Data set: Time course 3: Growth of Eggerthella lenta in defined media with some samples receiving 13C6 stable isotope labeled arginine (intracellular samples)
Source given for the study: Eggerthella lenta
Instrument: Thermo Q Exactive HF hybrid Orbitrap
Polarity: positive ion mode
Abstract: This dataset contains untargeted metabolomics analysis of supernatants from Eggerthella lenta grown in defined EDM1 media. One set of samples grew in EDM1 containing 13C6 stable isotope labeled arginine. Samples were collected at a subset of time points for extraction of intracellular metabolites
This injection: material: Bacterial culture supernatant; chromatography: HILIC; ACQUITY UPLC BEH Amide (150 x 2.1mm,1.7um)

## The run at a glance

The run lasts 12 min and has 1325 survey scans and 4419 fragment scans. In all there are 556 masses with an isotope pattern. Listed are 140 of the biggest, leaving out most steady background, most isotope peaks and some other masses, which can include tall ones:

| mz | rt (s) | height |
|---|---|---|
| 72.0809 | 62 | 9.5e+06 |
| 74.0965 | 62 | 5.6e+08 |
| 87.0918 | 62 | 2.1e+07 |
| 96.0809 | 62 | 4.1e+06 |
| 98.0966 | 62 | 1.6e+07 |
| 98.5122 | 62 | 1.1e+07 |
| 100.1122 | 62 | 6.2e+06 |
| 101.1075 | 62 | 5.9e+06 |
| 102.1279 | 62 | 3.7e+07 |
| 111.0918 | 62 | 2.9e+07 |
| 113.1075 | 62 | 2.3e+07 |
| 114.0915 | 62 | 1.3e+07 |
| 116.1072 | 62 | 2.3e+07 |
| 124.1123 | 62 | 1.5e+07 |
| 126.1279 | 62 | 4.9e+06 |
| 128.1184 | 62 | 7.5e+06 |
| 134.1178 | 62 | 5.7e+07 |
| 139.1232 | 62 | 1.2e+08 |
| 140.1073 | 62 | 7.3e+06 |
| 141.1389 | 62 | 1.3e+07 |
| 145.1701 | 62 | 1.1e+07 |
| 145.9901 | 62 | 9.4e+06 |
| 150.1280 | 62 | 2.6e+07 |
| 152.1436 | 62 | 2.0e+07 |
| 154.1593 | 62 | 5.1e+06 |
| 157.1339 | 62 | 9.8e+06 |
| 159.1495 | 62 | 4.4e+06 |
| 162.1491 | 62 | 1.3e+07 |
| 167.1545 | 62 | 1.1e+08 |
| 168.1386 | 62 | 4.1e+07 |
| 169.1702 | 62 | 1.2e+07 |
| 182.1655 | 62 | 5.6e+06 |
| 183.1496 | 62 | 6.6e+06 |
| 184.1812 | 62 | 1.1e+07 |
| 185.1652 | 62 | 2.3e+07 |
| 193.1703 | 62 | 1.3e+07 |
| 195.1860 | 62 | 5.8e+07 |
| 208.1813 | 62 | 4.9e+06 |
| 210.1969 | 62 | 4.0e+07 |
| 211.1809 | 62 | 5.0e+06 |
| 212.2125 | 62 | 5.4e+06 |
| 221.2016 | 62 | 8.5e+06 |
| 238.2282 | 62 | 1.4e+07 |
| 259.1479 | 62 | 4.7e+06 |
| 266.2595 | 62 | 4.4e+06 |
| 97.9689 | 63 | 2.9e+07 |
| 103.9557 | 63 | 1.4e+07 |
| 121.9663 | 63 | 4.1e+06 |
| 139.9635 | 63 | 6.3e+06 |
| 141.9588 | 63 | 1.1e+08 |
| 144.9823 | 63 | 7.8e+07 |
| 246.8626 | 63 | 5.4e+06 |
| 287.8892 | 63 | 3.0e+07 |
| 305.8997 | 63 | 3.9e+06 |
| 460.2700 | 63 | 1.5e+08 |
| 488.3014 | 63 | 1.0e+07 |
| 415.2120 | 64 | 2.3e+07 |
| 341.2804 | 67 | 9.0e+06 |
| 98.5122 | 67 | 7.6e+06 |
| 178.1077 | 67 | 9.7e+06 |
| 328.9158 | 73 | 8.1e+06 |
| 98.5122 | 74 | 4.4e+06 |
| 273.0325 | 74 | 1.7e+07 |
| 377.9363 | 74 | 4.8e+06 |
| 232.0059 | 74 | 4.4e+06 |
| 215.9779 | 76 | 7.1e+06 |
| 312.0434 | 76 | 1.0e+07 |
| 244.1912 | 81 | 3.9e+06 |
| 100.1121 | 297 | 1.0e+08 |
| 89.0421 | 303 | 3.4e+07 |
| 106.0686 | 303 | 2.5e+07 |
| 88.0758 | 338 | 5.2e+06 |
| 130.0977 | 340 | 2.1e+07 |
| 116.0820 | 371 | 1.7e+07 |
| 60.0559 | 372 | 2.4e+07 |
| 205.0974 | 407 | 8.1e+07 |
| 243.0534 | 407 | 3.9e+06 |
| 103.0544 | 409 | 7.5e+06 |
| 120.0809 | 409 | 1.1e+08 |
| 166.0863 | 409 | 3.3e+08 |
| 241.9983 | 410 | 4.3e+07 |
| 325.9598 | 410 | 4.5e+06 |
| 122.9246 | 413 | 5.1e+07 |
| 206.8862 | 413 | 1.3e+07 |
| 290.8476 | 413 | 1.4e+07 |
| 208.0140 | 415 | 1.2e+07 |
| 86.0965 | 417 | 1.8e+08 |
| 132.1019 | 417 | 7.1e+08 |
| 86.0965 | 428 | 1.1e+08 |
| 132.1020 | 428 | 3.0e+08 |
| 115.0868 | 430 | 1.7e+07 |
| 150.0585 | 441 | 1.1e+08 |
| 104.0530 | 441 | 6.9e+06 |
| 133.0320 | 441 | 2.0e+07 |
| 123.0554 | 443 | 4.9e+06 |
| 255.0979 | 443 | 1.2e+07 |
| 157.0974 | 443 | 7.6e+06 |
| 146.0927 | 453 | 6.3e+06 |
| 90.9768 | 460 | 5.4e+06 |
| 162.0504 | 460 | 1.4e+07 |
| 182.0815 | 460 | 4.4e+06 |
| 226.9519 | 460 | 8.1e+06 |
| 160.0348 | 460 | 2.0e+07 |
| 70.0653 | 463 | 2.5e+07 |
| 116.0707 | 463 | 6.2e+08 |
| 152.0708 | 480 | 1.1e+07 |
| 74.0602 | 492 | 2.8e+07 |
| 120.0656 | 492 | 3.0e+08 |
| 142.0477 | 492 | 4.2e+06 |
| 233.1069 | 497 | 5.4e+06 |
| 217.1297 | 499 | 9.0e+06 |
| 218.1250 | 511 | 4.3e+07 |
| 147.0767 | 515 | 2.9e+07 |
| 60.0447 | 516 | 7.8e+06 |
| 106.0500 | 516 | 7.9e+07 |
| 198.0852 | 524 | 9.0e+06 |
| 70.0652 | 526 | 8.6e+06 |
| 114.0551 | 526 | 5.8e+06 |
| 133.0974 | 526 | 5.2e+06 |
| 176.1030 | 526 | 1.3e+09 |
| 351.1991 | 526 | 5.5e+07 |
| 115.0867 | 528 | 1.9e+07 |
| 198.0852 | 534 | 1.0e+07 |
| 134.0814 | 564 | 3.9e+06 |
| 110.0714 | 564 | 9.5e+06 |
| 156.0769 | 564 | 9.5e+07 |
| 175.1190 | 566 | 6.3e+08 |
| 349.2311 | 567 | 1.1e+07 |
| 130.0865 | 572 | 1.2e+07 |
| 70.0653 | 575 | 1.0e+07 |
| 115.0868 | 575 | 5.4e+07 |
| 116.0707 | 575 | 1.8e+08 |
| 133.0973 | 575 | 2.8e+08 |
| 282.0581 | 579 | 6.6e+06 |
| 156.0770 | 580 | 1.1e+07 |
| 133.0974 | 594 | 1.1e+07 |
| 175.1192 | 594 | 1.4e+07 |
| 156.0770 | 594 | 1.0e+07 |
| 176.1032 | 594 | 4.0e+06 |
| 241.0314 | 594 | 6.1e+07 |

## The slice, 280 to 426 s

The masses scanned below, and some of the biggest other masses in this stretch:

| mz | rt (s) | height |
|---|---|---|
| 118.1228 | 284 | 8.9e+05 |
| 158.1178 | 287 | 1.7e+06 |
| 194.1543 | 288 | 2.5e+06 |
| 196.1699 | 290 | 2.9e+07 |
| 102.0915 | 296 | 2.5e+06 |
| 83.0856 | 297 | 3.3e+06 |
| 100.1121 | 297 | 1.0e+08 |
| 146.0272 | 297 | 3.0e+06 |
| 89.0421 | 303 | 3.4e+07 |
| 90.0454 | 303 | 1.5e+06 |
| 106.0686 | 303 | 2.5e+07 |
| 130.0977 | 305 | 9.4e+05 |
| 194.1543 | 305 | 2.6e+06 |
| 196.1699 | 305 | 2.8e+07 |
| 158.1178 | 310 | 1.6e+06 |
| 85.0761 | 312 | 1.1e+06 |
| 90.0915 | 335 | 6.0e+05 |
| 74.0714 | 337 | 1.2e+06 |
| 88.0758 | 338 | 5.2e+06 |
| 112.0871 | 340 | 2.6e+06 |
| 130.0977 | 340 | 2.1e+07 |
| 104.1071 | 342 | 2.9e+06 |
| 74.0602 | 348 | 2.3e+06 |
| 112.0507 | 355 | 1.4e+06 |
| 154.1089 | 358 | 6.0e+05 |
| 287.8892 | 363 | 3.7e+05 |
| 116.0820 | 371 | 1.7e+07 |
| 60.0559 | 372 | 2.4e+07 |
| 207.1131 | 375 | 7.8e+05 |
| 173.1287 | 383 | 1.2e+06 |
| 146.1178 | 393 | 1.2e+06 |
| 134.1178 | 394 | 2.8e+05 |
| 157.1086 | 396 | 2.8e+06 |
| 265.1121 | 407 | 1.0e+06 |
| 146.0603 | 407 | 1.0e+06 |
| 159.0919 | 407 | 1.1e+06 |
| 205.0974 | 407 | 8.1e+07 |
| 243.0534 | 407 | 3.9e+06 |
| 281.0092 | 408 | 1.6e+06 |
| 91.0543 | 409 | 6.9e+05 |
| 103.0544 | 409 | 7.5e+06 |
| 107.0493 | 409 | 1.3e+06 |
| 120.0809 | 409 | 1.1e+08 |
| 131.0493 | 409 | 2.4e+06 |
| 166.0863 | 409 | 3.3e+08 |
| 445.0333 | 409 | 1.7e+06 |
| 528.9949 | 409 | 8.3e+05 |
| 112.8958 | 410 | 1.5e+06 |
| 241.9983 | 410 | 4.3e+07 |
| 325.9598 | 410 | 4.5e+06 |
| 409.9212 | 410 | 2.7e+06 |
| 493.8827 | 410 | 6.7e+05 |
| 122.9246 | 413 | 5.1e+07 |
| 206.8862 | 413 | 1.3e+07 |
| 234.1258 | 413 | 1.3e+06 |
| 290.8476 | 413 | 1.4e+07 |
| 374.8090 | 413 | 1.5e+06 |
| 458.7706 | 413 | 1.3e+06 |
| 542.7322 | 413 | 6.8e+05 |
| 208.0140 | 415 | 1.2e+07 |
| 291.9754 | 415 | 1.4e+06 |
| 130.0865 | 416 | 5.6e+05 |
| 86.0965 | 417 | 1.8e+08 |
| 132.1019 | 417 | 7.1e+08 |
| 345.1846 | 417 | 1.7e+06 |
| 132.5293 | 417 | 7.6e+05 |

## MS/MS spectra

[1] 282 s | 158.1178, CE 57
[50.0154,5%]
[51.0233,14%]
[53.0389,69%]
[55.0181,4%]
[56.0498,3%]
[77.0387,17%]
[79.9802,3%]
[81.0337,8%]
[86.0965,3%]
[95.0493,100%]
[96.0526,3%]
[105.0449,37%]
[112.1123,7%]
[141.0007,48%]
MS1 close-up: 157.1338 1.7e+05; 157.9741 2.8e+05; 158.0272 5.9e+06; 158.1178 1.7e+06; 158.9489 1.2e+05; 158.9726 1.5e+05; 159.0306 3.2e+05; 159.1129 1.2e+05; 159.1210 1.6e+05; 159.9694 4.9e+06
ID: Ion formula C8H16NO2+; adduct and structure open.
Annotated peaks:
  m/z 51.0233 C4H3+
  m/z 53.0389 C4H5+
  m/z 77.0387 C6H5+
  m/z 81.0337 C5H5O+
  m/z 95.0493 C6H7O+
  m/z 112.1123 C7H14N+ (CH2O2 lost)

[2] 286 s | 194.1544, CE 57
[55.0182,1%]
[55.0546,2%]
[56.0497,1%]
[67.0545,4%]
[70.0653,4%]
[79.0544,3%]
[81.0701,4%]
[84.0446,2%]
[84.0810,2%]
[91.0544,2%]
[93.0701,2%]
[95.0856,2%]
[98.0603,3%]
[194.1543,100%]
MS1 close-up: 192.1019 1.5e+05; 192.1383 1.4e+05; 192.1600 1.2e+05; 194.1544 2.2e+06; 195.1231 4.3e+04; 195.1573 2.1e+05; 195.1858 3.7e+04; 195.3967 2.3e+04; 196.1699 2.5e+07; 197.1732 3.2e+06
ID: Ion C12H20NO+, likely [M+H]+ of C12H19NO; structure open.
Structure candidates for C12H19NO [M+H]+, most likely first:
  1-azatricyclo[7.3.1.05,13]tridecan-2-one, O=C1CCC2CCCC3CCCN1C32, p=0.15
  4-methyl-9-azatricyclo[7.3.0.03,5]dodecan-8-one, CC1C2CCC(=O)N3CCCC3CC12, p=0.06
  C=CCC1CCCC(=O)N2CCCC12, p=0.05
  none of these, p=0.74
Annotated peaks:
  m/z 55.0182 C3H3O+
  m/z 55.0546 C4H7+
  m/z 56.0497 C3H6N+
  m/z 67.0545 C5H7+
  m/z 70.0653 C4H8N+
  m/z 79.0544 C6H7+
  m/z 81.0701 C6H9+
  m/z 84.0446 C4H6NO+
  m/z 84.0810 C5H10N+
  m/z 91.0544 C7H7+
  m/z 93.0701 C7H9+
  m/z 95.0856 C7H11+ (C5H9NO lost)
  m/z 98.0603 C5H8NO+ (C7H12 lost)
  m/z 194.1543 precursor

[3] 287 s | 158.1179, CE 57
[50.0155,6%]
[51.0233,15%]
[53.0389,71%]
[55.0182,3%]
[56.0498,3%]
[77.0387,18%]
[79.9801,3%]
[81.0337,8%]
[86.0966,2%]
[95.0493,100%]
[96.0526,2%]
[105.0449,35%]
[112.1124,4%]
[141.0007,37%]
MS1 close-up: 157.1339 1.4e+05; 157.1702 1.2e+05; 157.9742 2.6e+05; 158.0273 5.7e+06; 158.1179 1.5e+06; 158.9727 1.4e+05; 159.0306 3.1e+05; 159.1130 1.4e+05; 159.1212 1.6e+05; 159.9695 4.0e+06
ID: Ion formula C8H16NO2+; adduct and structure open.
Annotated peaks:
  m/z 51.0233 C4H3+
  m/z 53.0389 C4H5+
  m/z 77.0387 C6H5+
  m/z 81.0337 C5H5O+
  m/z 95.0493 C6H7O+
  m/z 112.1124 C7H14N+ (CH2O2 lost)

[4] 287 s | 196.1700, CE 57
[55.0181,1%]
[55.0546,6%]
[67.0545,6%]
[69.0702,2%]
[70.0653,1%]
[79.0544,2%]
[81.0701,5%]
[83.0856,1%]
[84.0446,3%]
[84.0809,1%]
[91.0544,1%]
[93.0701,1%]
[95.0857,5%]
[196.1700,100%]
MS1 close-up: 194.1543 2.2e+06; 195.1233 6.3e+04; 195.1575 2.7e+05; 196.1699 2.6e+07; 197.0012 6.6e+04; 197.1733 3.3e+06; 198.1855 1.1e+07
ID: Ion C12H22NO+, likely [M+H]+ of C12H21NO; structure open.
Structure candidates for C12H21NO [M+H]+, most likely first:
  5-[(E)-oct-1-enyl]pyrrolidin-2-one, CCCCCCC=CC1CCC(=O)N1, p=0.16
  none of these, p=0.84
Annotated peaks:
  m/z 55.0181 C3H3O+
  m/z 55.0546 C4H7+
  m/z 67.0545 C5H7+
  m/z 69.0702 C5H9+
  m/z 70.0653 C4H8N+
  m/z 79.0544 C6H7+
  m/z 81.0701 C6H9+
  m/z 83.0856 C6H11+
  m/z 84.0446 C4H6NO+
  m/z 84.0809 C5H10N+
  m/z 91.0544 C7H7+
  m/z 93.0701 C7H9+
  m/z 95.0857 C7H11+
  m/z 196.1700 precursor

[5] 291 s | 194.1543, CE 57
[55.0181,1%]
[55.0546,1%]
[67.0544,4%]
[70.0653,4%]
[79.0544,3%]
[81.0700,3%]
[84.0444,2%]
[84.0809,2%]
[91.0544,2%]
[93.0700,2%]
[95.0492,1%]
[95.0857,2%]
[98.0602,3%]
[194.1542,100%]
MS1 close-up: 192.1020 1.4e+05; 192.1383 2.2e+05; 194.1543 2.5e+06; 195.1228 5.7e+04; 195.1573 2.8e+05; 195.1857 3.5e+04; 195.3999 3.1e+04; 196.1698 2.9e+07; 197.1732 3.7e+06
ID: Ion C12H20NO+, likely [M+H]+ of C12H19NO; structure open.
Structure candidates for C12H19NO [M+H]+, most likely first:
  1-azatricyclo[7.3.1.05,13]tridecan-2-one, O=C1CCC2CCCC3CCCN1C32, p=0.15
  4-methyl-9-azatricyclo[7.3.0.03,5]dodecan-8-one, CC1C2CCC(=O)N3CCCC3CC12, p=0.06
  C=CCC1CCCC(=O)N2CCCC12, p=0.05
  none of these, p=0.74
Annotated peaks:
  m/z 55.0181 C3H3O+
  m/z 55.0546 C4H7+
  m/z 67.0544 C5H7+
  m/z 70.0653 C4H8N+
  m/z 79.0544 C6H7+
  m/z 81.0700 C6H9+
  m/z 84.0444 C4H6NO+
  m/z 84.0809 C5H10N+
  m/z 91.0544 C7H7+
  m/z 93.0700 C7H9+
  m/z 95.0492 C6H7O+ (C6H13N lost)
  m/z 95.0857 C7H11+ (C5H9NO lost)
  m/z 98.0602 C5H8NO+ (C7H12 lost)
  m/z 194.1542 precursor

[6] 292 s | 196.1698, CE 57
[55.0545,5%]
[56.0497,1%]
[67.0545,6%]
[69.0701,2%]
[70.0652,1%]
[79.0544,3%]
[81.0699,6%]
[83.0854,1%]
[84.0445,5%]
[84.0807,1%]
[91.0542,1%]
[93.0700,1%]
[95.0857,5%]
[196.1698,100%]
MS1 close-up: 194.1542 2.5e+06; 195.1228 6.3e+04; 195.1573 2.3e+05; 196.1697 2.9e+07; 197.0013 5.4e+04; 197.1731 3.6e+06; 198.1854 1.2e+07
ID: Ion C12H22NO+, likely [M+H]+ of C12H21NO; structure open.
Structure candidates for C12H21NO [M+H]+, most likely first:
  5-[(E)-oct-1-enyl]pyrrolidin-2-one, CCCCCCC=CC1CCC(=O)N1, p=0.16
  none of these, p=0.84
Annotated peaks:
  m/z 55.0545 C4H7+
  m/z 56.0497 C3H6N+
  m/z 67.0545 C5H7+
  m/z 69.0701 C5H9+
  m/z 70.0652 C4H8N+
  m/z 79.0544 C6H7+
  m/z 81.0699 C6H9+
  m/z 83.0854 C6H11+
  m/z 84.0445 C4H6NO+
  m/z 84.0807 C5H10N+
  m/z 91.0542 C7H7+
  m/z 93.0700 C7H9+
  m/z 95.0857 C7H11+
  m/z 196.1698 precursor

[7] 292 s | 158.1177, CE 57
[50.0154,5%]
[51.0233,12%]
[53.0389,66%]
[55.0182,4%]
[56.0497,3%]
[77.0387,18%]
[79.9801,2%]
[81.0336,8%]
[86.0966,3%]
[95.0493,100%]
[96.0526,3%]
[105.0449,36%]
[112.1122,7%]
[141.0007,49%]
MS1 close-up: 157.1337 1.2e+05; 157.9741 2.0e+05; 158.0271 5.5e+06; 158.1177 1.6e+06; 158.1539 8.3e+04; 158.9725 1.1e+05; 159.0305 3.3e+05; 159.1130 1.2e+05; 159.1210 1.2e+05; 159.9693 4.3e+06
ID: Ion formula C8H16NO2+; adduct and structure open.
Annotated peaks:
  m/z 51.0233 C4H3+
  m/z 53.0389 C4H5+
  m/z 77.0387 C6H5+
  m/z 81.0336 C5H5O+
  m/z 95.0493 C6H7O+
  m/z 112.1122 C7H14N+ (CH2O2 lost)

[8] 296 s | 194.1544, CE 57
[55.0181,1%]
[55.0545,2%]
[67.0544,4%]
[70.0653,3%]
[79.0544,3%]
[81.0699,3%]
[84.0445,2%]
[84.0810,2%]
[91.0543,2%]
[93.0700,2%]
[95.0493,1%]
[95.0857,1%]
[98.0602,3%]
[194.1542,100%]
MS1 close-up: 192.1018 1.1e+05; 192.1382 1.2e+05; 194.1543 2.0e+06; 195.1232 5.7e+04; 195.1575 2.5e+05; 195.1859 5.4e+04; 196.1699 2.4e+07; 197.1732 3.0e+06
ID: Ion C12H20NO+, likely [M+H]+ of C12H19NO; structure open.
Structure candidates for C12H19NO [M+H]+, most likely first:
  1-azatricyclo[7.3.1.05,13]tridecan-2-one, O=C1CCC2CCCC3CCCN1C32, p=0.15
  4-methyl-9-azatricyclo[7.3.0.03,5]dodecan-8-one, CC1C2CCC(=O)N3CCCC3CC12, p=0.06
  C=CCC1CCCC(=O)N2CCCC12, p=0.05
  none of these, p=0.74
Annotated peaks:
  m/z 55.0181 C3H3O+
  m/z 55.0545 C4H7+
  m/z 67.0544 C5H7+
  m/z 70.0653 C4H8N+
  m/z 79.0544 C6H7+
  m/z 81.0699 C6H9+
  m/z 84.0445 C4H6NO+
  m/z 84.0810 C5H10N+
  m/z 91.0543 C7H7+
  m/z 93.0700 C7H9+
  m/z 95.0493 C6H7O+ (C6H13N lost)
  m/z 95.0857 C7H11+ (C5H9NO lost)
  m/z 98.0602 C5H8NO+ (C7H12 lost)
  m/z 194.1542 precursor

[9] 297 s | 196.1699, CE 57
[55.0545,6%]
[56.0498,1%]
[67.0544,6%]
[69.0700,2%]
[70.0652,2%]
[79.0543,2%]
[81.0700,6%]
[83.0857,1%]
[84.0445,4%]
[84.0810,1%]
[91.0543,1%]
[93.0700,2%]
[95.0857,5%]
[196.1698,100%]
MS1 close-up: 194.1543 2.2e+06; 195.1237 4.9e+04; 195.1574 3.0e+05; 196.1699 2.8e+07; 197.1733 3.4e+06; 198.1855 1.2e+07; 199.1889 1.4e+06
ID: Ion C12H22NO+, likely [M+H]+ of C12H21NO; structure open.
Structure candidates for C12H21NO [M+H]+, most likely first:
  5-[(E)-oct-1-enyl]pyrrolidin-2-one, CCCCCCC=CC1CCC(=O)N1, p=0.16
  none of these, p=0.84
Annotated peaks:
  m/z 55.0545 C4H7+
  m/z 56.0498 C3H6N+
  m/z 67.0544 C5H7+
  m/z 69.0700 C5H9+
  m/z 70.0652 C4H8N+
  m/z 79.0543 C6H7+
  m/z 81.0700 C6H9+
  m/z 83.0857 C6H11+
  m/z 84.0445 C4H6NO+
  m/z 84.0810 C5H10N+
  m/z 91.0543 C7H7+
  m/z 93.0700 C7H9+
  m/z 95.0857 C7H11+
  m/z 196.1698 precursor

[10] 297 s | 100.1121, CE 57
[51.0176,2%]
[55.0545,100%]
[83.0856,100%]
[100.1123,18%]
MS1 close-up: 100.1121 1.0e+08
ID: Ion formula C6H14N+; adduct and structure open.
Annotated peaks:
  m/z 55.0545 C4H7+ (C2H7N lost)
  m/z 83.0856 C6H11+ (NH3 lost)
  m/z 100.1123 precursor

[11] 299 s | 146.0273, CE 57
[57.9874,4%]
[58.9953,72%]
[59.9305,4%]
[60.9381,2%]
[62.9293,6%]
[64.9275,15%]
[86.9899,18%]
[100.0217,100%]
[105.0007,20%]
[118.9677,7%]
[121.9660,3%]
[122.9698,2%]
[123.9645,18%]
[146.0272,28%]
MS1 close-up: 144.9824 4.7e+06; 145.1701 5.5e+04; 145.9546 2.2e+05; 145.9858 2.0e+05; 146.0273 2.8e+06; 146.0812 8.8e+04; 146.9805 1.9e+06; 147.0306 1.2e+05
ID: Ion C5H8NO2S+, likely [M+H]+ of C5H7NO2S; structure open.
Structure candidates for C5H7NO2S [M+H]+, most likely first:
  2-methyl-4,5-dihydro-1,3-thiazole-4-carboxylic acid, CC1=NC(C(=O)O)CS1, p=0.39
  5-methyl-2H-1,3-thiazole-5-carboxylic acid, CC1(C(=O)O)C=NCS1, p=0.06
  2-methyl-5H-1,3-thiazole-2-carboxylic acid, CC1(C(=O)O)N=CCS1, p=0.05
  3,6-dihydro-2H-1,4-thiazine-3-carboxylic acid, O=C(O)C1CSCC=N1, p=0.05
  none of these, p=0.45
Annotated peaks:
  m/z 58.9953 C2H3S+ (C3H5NO2 lost)
  m/z 86.9899 C3H3OS+ (C2H5NO lost)
  m/z 100.0217 C4H6NS+ (CH2O2 lost)
  m/z 105.0007 C3H5O2S+ (C2H3N lost)
  m/z 146.0272 precursor

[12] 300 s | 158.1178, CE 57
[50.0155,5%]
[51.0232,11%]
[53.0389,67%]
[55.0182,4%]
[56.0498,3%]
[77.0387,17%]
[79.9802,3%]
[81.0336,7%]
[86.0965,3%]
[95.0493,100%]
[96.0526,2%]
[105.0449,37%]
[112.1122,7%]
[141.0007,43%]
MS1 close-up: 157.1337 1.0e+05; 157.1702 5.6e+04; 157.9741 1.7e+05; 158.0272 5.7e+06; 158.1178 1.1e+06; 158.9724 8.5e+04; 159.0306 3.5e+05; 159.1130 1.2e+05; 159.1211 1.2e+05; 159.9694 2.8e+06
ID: Ion formula C8H16NO2+; adduct and structure open.
Annotated peaks:
  m/z 51.0232 C4H3+
  m/z 53.0389 C4H5+
  m/z 77.0387 C6H5+
  m/z 81.0336 C5H5O+
  m/z 95.0493 C6H7O+
  m/z 112.1122 C7H14N+ (CH2O2 lost)

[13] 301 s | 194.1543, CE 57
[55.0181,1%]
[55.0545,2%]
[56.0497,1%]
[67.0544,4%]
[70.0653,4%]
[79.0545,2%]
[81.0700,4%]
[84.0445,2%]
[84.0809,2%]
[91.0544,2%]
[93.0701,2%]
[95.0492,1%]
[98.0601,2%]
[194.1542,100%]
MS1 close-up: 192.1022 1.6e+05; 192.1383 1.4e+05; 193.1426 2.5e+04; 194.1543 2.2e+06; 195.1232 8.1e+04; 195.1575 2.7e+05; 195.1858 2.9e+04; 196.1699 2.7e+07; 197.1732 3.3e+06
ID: Ion C12H20NO+, likely [M+H]+ of C12H19NO; structure open.
Structure candidates for C12H19NO [M+H]+, most likely first:
  1-azatricyclo[7.3.1.05,13]tridecan-2-one, O=C1CCC2CCCC3CCCN1C32, p=0.15
  4-methyl-9-azatricyclo[7.3.0.03,5]dodecan-8-one, CC1C2CCC(=O)N3CCCC3CC12, p=0.06
  C=CCC1CCCC(=O)N2CCCC12, p=0.05
  none of these, p=0.74
Annotated peaks:
  m/z 55.0181 C3H3O+
  m/z 55.0545 C4H7+
  m/z 56.0497 C3H6N+
  m/z 67.0544 C5H7+
  m/z 70.0653 C4H8N+
  m/z 79.0545 C6H7+
  m/z 81.0700 C6H9+
  m/z 84.0445 C4H6NO+
  m/z 84.0809 C5H10N+
  m/z 91.0544 C7H7+
  m/z 93.0701 C7H9+
  m/z 95.0492 C6H7O+ (C6H13N lost)
  m/z 98.0601 C5H8NO+ (C7H12 lost)
  m/z 194.1542 precursor

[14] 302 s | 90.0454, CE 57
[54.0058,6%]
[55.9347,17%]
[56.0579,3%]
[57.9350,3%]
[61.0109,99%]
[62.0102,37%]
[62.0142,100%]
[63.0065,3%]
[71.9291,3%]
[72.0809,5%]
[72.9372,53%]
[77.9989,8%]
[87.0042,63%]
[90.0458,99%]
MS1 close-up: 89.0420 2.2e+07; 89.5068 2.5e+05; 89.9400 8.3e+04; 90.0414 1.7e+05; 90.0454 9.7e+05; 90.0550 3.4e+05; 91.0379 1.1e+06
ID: Ion formula C4H9S+; adduct and structure open. What was isolated is the M+1 isotope of that ion.

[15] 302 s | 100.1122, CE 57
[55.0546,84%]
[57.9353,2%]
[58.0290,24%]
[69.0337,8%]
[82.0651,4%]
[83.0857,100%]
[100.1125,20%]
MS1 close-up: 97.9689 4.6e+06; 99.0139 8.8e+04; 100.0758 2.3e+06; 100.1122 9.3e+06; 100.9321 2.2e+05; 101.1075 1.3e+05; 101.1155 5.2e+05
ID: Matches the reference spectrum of Cyclohexylamine. Formula C6H13N, ion [M+H]+, structure NC1CCCCC1.
Annotated peaks:
  m/z 55.0546 C4H7+ (C2H7N lost)
  m/z 83.0857 C6H11+ (NH3 lost)
  m/z 100.1125 precursor

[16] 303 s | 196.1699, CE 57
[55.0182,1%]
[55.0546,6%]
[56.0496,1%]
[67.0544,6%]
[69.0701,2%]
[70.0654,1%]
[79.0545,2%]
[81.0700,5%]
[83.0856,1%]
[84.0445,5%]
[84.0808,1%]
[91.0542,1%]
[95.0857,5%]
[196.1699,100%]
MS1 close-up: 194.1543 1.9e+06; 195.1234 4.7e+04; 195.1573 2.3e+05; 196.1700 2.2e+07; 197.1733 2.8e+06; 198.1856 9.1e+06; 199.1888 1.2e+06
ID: Ion C12H22NO+, likely [M+H]+ of C12H21NO; structure open.
Structure candidates for C12H21NO [M+H]+, most likely first:
  5-[(E)-oct-1-enyl]pyrrolidin-2-one, CCCCCCC=CC1CCC(=O)N1, p=0.16
  none of these, p=0.84
Annotated peaks:
  m/z 55.0182 C3H3O+
  m/z 55.0546 C4H7+
  m/z 56.0496 C3H6N+
  m/z 67.0544 C5H7+
  m/z 69.0701 C5H9+
  m/z 70.0654 C4H8N+
  m/z 79.0545 C6H7+
  m/z 81.0700 C6H9+
  m/z 83.0856 C6H11+
  m/z 84.0445 C4H6NO+
  m/z 84.0808 C5H10N+
  m/z 91.0542 C7H7+
  m/z 95.0857 C7H11+
  m/z 196.1699 precursor

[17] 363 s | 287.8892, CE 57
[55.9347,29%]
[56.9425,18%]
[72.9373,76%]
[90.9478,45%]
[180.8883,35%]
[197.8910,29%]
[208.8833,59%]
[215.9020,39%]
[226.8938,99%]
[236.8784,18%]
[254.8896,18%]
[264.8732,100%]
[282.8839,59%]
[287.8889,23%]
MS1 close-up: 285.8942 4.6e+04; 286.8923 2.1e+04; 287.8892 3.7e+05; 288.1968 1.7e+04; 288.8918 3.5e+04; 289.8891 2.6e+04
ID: Reads as inorganic or metal-containing ion.

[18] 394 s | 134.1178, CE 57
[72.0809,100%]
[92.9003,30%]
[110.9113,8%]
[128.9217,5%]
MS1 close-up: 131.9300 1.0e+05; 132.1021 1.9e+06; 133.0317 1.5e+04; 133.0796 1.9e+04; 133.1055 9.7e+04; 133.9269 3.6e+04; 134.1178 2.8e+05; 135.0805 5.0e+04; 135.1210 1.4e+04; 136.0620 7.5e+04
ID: Ion C6H16NO2+, likely [M+H]+ of C6H15NO2; structure open.
Annotated peaks:
  m/z 72.0809 C4H10N+ (C2H6O2 lost)

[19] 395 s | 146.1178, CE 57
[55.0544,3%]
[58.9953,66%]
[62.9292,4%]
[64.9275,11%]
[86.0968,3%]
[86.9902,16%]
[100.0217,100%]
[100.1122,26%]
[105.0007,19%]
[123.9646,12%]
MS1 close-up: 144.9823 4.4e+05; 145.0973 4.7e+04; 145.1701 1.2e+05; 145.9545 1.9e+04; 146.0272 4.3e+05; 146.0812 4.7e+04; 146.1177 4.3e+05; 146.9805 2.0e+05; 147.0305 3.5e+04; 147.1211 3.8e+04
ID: Ion formula C7H16NO2+; adduct and structure open. Much of the strong signal is not assigned to this ion. The spectrum may be mixed.

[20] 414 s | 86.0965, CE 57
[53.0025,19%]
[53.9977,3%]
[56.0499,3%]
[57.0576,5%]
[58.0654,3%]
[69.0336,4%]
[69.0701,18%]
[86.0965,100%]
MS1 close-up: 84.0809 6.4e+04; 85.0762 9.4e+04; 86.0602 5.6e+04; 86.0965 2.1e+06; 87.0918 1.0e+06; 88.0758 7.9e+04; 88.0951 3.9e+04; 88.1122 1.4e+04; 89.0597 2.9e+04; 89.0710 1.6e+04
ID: Ion formula C5H12N+; adduct and structure open.
Structure candidates for C5H11N [M+H]+, most likely first:
  pentan-3-imine, CCC(=N)CC, p=0.08
  2-ethyl-3-methylaziridine, CCC1NC1C, p=0.03
  pentan-2-imine, CCCC(C)=N, p=0.03
  none of these, p=0.86
Annotated peaks:
  m/z 56.0499 C3H6N+ (C2H6 lost)
  m/z 58.0654 C3H8N+ (C2H4 lost)
  m/z 69.0701 C5H9+ (NH3 lost)
  m/z 86.0965 precursor

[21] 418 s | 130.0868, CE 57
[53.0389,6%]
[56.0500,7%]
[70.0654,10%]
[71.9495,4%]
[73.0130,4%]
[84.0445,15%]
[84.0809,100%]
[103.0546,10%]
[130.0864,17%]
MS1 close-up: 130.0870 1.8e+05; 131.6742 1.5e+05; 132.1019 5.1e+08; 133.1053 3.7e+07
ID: Tentatively Pipecolic acid, O=C(O)C1CCCCN1 (C6H11NO2, [M+H]+).
Structure candidates for C6H11NO2 [M+H]+, most likely first:
  Pipecolic acid, O=C(O)C1CCCCN1, p=0.68
  none of these, p=0.32
Annotated peaks:
  m/z 53.0389 C4H5+ (C2H7NO2 lost)
  m/z 56.0500 C3H6N+ (C3H6O2 lost)
  m/z 70.0654 C4H8N+ (C2H4O2 lost)
  m/z 84.0445 C4H6NO+ (C2H6O lost)
  m/z 84.0809 C5H10N+ (CH2O2 lost)
  m/z 130.0864 precursor

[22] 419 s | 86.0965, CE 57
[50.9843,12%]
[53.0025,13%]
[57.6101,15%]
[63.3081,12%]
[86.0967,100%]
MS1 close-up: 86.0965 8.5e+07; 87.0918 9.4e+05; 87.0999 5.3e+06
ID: Ion formula C5H12N+; adduct and structure open. This scan alone may not settle the call.

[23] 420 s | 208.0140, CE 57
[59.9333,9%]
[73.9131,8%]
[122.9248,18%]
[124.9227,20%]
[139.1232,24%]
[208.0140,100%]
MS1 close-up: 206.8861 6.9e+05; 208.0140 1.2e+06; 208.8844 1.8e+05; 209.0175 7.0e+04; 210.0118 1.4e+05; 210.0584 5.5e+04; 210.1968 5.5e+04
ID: Reads as inorganic or metal-containing ion.

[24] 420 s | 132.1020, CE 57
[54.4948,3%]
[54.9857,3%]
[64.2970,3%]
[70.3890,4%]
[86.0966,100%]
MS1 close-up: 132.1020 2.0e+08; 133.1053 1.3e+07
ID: Ion C6H14NO2+, likely [M+H]+ of C6H13NO2; structure open. This scan alone may not settle the call.
Structure candidates for C6H13NO2 [M+H]+, most likely first:
  Isoleucine, CCC(C)C(N)C(=O)O, p=0.48
  Leucine, CC(C)CC(N)C(=O)O, p=0.08
  Norleucine, CCCCC(N)C(=O)O, p=0.03
  none of these, p=0.41
Annotated peaks:
  m/z 86.0966 C5H12N+ (CH2O2 lost)

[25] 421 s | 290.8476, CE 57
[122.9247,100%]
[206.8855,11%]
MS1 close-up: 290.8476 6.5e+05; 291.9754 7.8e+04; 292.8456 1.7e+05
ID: Reads as inorganic or metal-containing ion.

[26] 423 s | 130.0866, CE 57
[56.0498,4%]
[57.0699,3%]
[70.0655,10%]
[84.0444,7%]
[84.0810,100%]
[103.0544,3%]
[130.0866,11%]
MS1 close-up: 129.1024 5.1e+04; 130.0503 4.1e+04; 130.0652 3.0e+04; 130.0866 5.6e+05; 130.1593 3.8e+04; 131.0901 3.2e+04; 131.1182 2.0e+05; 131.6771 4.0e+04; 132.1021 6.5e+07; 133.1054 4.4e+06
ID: Tentatively Pipecolic acid, O=C(O)C1CCCCN1 (C6H11NO2, [M+H]+).
Structure candidates for C6H11NO2 [M+H]+, most likely first:
  Pipecolic acid, O=C(O)C1CCCCN1, p=0.50
  none of these, p=0.50
Annotated peaks:
  m/z 70.0655 C4H8N+ (C2H4O2 lost)
  m/z 84.0444 C4H6NO+ (C2H6O lost)
  m/z 84.0810 C5H10N+ (CH2O2 lost)
  m/z 130.0866 precursor

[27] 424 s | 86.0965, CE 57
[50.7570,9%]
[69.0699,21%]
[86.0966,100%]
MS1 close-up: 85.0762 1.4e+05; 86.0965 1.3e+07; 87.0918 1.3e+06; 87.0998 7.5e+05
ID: Elutes with scan 24, whose fragments include this mass, so it may be a piece broken off in the ion source. Going by this scan only: Ion formula C5H12N+; adduct and structure open. Possibly formed in the source.
Annotated peaks:
  m/z 69.0699 C5H9+ (NH3 lost)
  m/z 86.0966 precursor

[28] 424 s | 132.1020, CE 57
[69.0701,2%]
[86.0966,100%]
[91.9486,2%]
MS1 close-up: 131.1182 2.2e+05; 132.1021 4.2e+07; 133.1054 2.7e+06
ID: Ion C6H14NO2+, likely [M+H]+ of C6H13NO2; structure open.
Structure candidates for C6H13NO2 [M+H]+, most likely first:
  Leucine, CC(C)CC(N)C(=O)O, p=0.32
  Norleucine, CCCCC(N)C(=O)O, p=0.11
  none of these, p=0.57
Annotated peaks:
  m/z 86.0966 C5H12N+ (CH2O2 lost)

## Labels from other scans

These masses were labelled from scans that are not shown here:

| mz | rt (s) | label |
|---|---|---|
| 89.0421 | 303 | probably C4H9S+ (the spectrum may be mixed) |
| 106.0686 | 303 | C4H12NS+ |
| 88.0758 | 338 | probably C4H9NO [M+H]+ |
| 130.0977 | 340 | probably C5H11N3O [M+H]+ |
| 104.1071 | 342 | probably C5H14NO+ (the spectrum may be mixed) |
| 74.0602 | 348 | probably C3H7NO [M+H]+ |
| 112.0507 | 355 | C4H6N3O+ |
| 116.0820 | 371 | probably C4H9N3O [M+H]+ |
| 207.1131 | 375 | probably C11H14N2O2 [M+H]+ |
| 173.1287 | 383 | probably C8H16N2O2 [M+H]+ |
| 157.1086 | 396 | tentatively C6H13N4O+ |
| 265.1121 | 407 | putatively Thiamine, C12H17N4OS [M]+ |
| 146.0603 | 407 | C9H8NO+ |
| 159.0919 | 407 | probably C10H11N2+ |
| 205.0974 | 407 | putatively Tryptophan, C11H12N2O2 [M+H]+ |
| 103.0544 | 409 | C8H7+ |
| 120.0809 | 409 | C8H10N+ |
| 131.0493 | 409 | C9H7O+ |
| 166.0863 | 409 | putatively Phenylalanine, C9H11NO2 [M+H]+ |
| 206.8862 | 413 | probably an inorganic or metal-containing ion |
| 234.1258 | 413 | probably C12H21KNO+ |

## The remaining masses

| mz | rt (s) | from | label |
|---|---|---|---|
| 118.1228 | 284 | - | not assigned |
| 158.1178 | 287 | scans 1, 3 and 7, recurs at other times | C8H16NO2+ (perhaps background, or a peak's tail) |
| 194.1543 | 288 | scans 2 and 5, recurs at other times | probably C12H19NO [M+H]+ (perhaps background, or a peak's tail) |
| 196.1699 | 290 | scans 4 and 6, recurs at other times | probably C12H21NO [M+H]+ (perhaps background, or a peak's tail) |
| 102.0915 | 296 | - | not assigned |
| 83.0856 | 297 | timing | probably [M+H-NH3]+ of the molecule that gives 100.1121 (putatively Cyclohexylamine), usually a lab contaminant |
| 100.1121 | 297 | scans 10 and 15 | putatively Cyclohexylamine, C6H13N [M+H]+, usually a lab contaminant |
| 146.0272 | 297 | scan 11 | probably C5H7NO2S [M+H]+ |
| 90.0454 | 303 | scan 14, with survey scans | probably an isotope peak of 89.0421 |
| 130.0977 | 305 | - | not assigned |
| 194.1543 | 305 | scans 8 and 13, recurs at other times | probably C12H19NO [M+H]+ (perhaps background, or a peak's tail) |
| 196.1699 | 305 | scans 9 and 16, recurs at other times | probably C12H21NO [M+H]+ (perhaps background, or a peak's tail) |
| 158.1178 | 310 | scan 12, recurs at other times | C8H16NO2+ (perhaps background, or a peak's tail) |
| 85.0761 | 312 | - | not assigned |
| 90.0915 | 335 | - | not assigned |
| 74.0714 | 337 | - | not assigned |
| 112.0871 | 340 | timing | probably [M+H-H2O]+ of the molecule that gives 130.0977 (C5H11N3O) |
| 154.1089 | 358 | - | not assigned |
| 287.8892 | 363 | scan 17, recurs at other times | probably an inorganic or metal-containing ion (perhaps background, or a peak's tail) |
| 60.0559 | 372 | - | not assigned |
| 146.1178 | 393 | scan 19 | probably C7H16NO2+ (the spectrum may be mixed) |
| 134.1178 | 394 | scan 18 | probably C6H15NO2 [M+H]+ |
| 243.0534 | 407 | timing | probably [M+K]+ of the molecule that gives 205.0974 (putatively Tryptophan) |
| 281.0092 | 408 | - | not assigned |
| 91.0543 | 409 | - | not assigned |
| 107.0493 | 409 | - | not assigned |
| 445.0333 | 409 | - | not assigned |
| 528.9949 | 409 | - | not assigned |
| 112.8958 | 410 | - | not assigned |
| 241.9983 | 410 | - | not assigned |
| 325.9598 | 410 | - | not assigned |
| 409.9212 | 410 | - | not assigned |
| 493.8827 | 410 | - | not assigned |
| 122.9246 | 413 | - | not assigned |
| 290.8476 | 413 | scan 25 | probably an inorganic or metal-containing ion |
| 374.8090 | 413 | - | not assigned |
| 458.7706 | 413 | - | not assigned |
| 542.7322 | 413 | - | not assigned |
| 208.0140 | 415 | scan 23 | probably an inorganic or metal-containing ion |
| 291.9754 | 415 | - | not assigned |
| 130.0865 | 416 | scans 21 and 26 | tentatively Pipecolic acid, C6H11NO2 [M+H]+ |
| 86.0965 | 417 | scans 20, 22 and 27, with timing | C5H12N+, probably an in-source fragment of the molecule that gives 132.1019 (C6H13NO2) |
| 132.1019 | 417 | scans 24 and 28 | probably C6H13NO2 [M+H]+ |
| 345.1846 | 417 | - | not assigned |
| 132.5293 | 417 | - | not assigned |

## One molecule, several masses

- At 297 s, 2 masses probably come from one molecule, putatively Cyclohexylamine (C6H13N), usually a lab contaminant: 100.1121 [M+H]+ and 83.0856 [M+H-NH3]+.
- At 340 s, 2 masses probably come from one molecule, C5H11N3O: 130.0977 [M+H]+ and 112.0871 [M+H-H2O]+.
- At 407 s, 2 masses probably come from one molecule, putatively Tryptophan (C11H12N2O2): 205.0974 [M+H]+ and 243.0534 [M+K]+.
- At 417 s, 2 masses probably come from one molecule, C6H13NO2: 132.1019 [M+H]+ and 86.0965 fragment.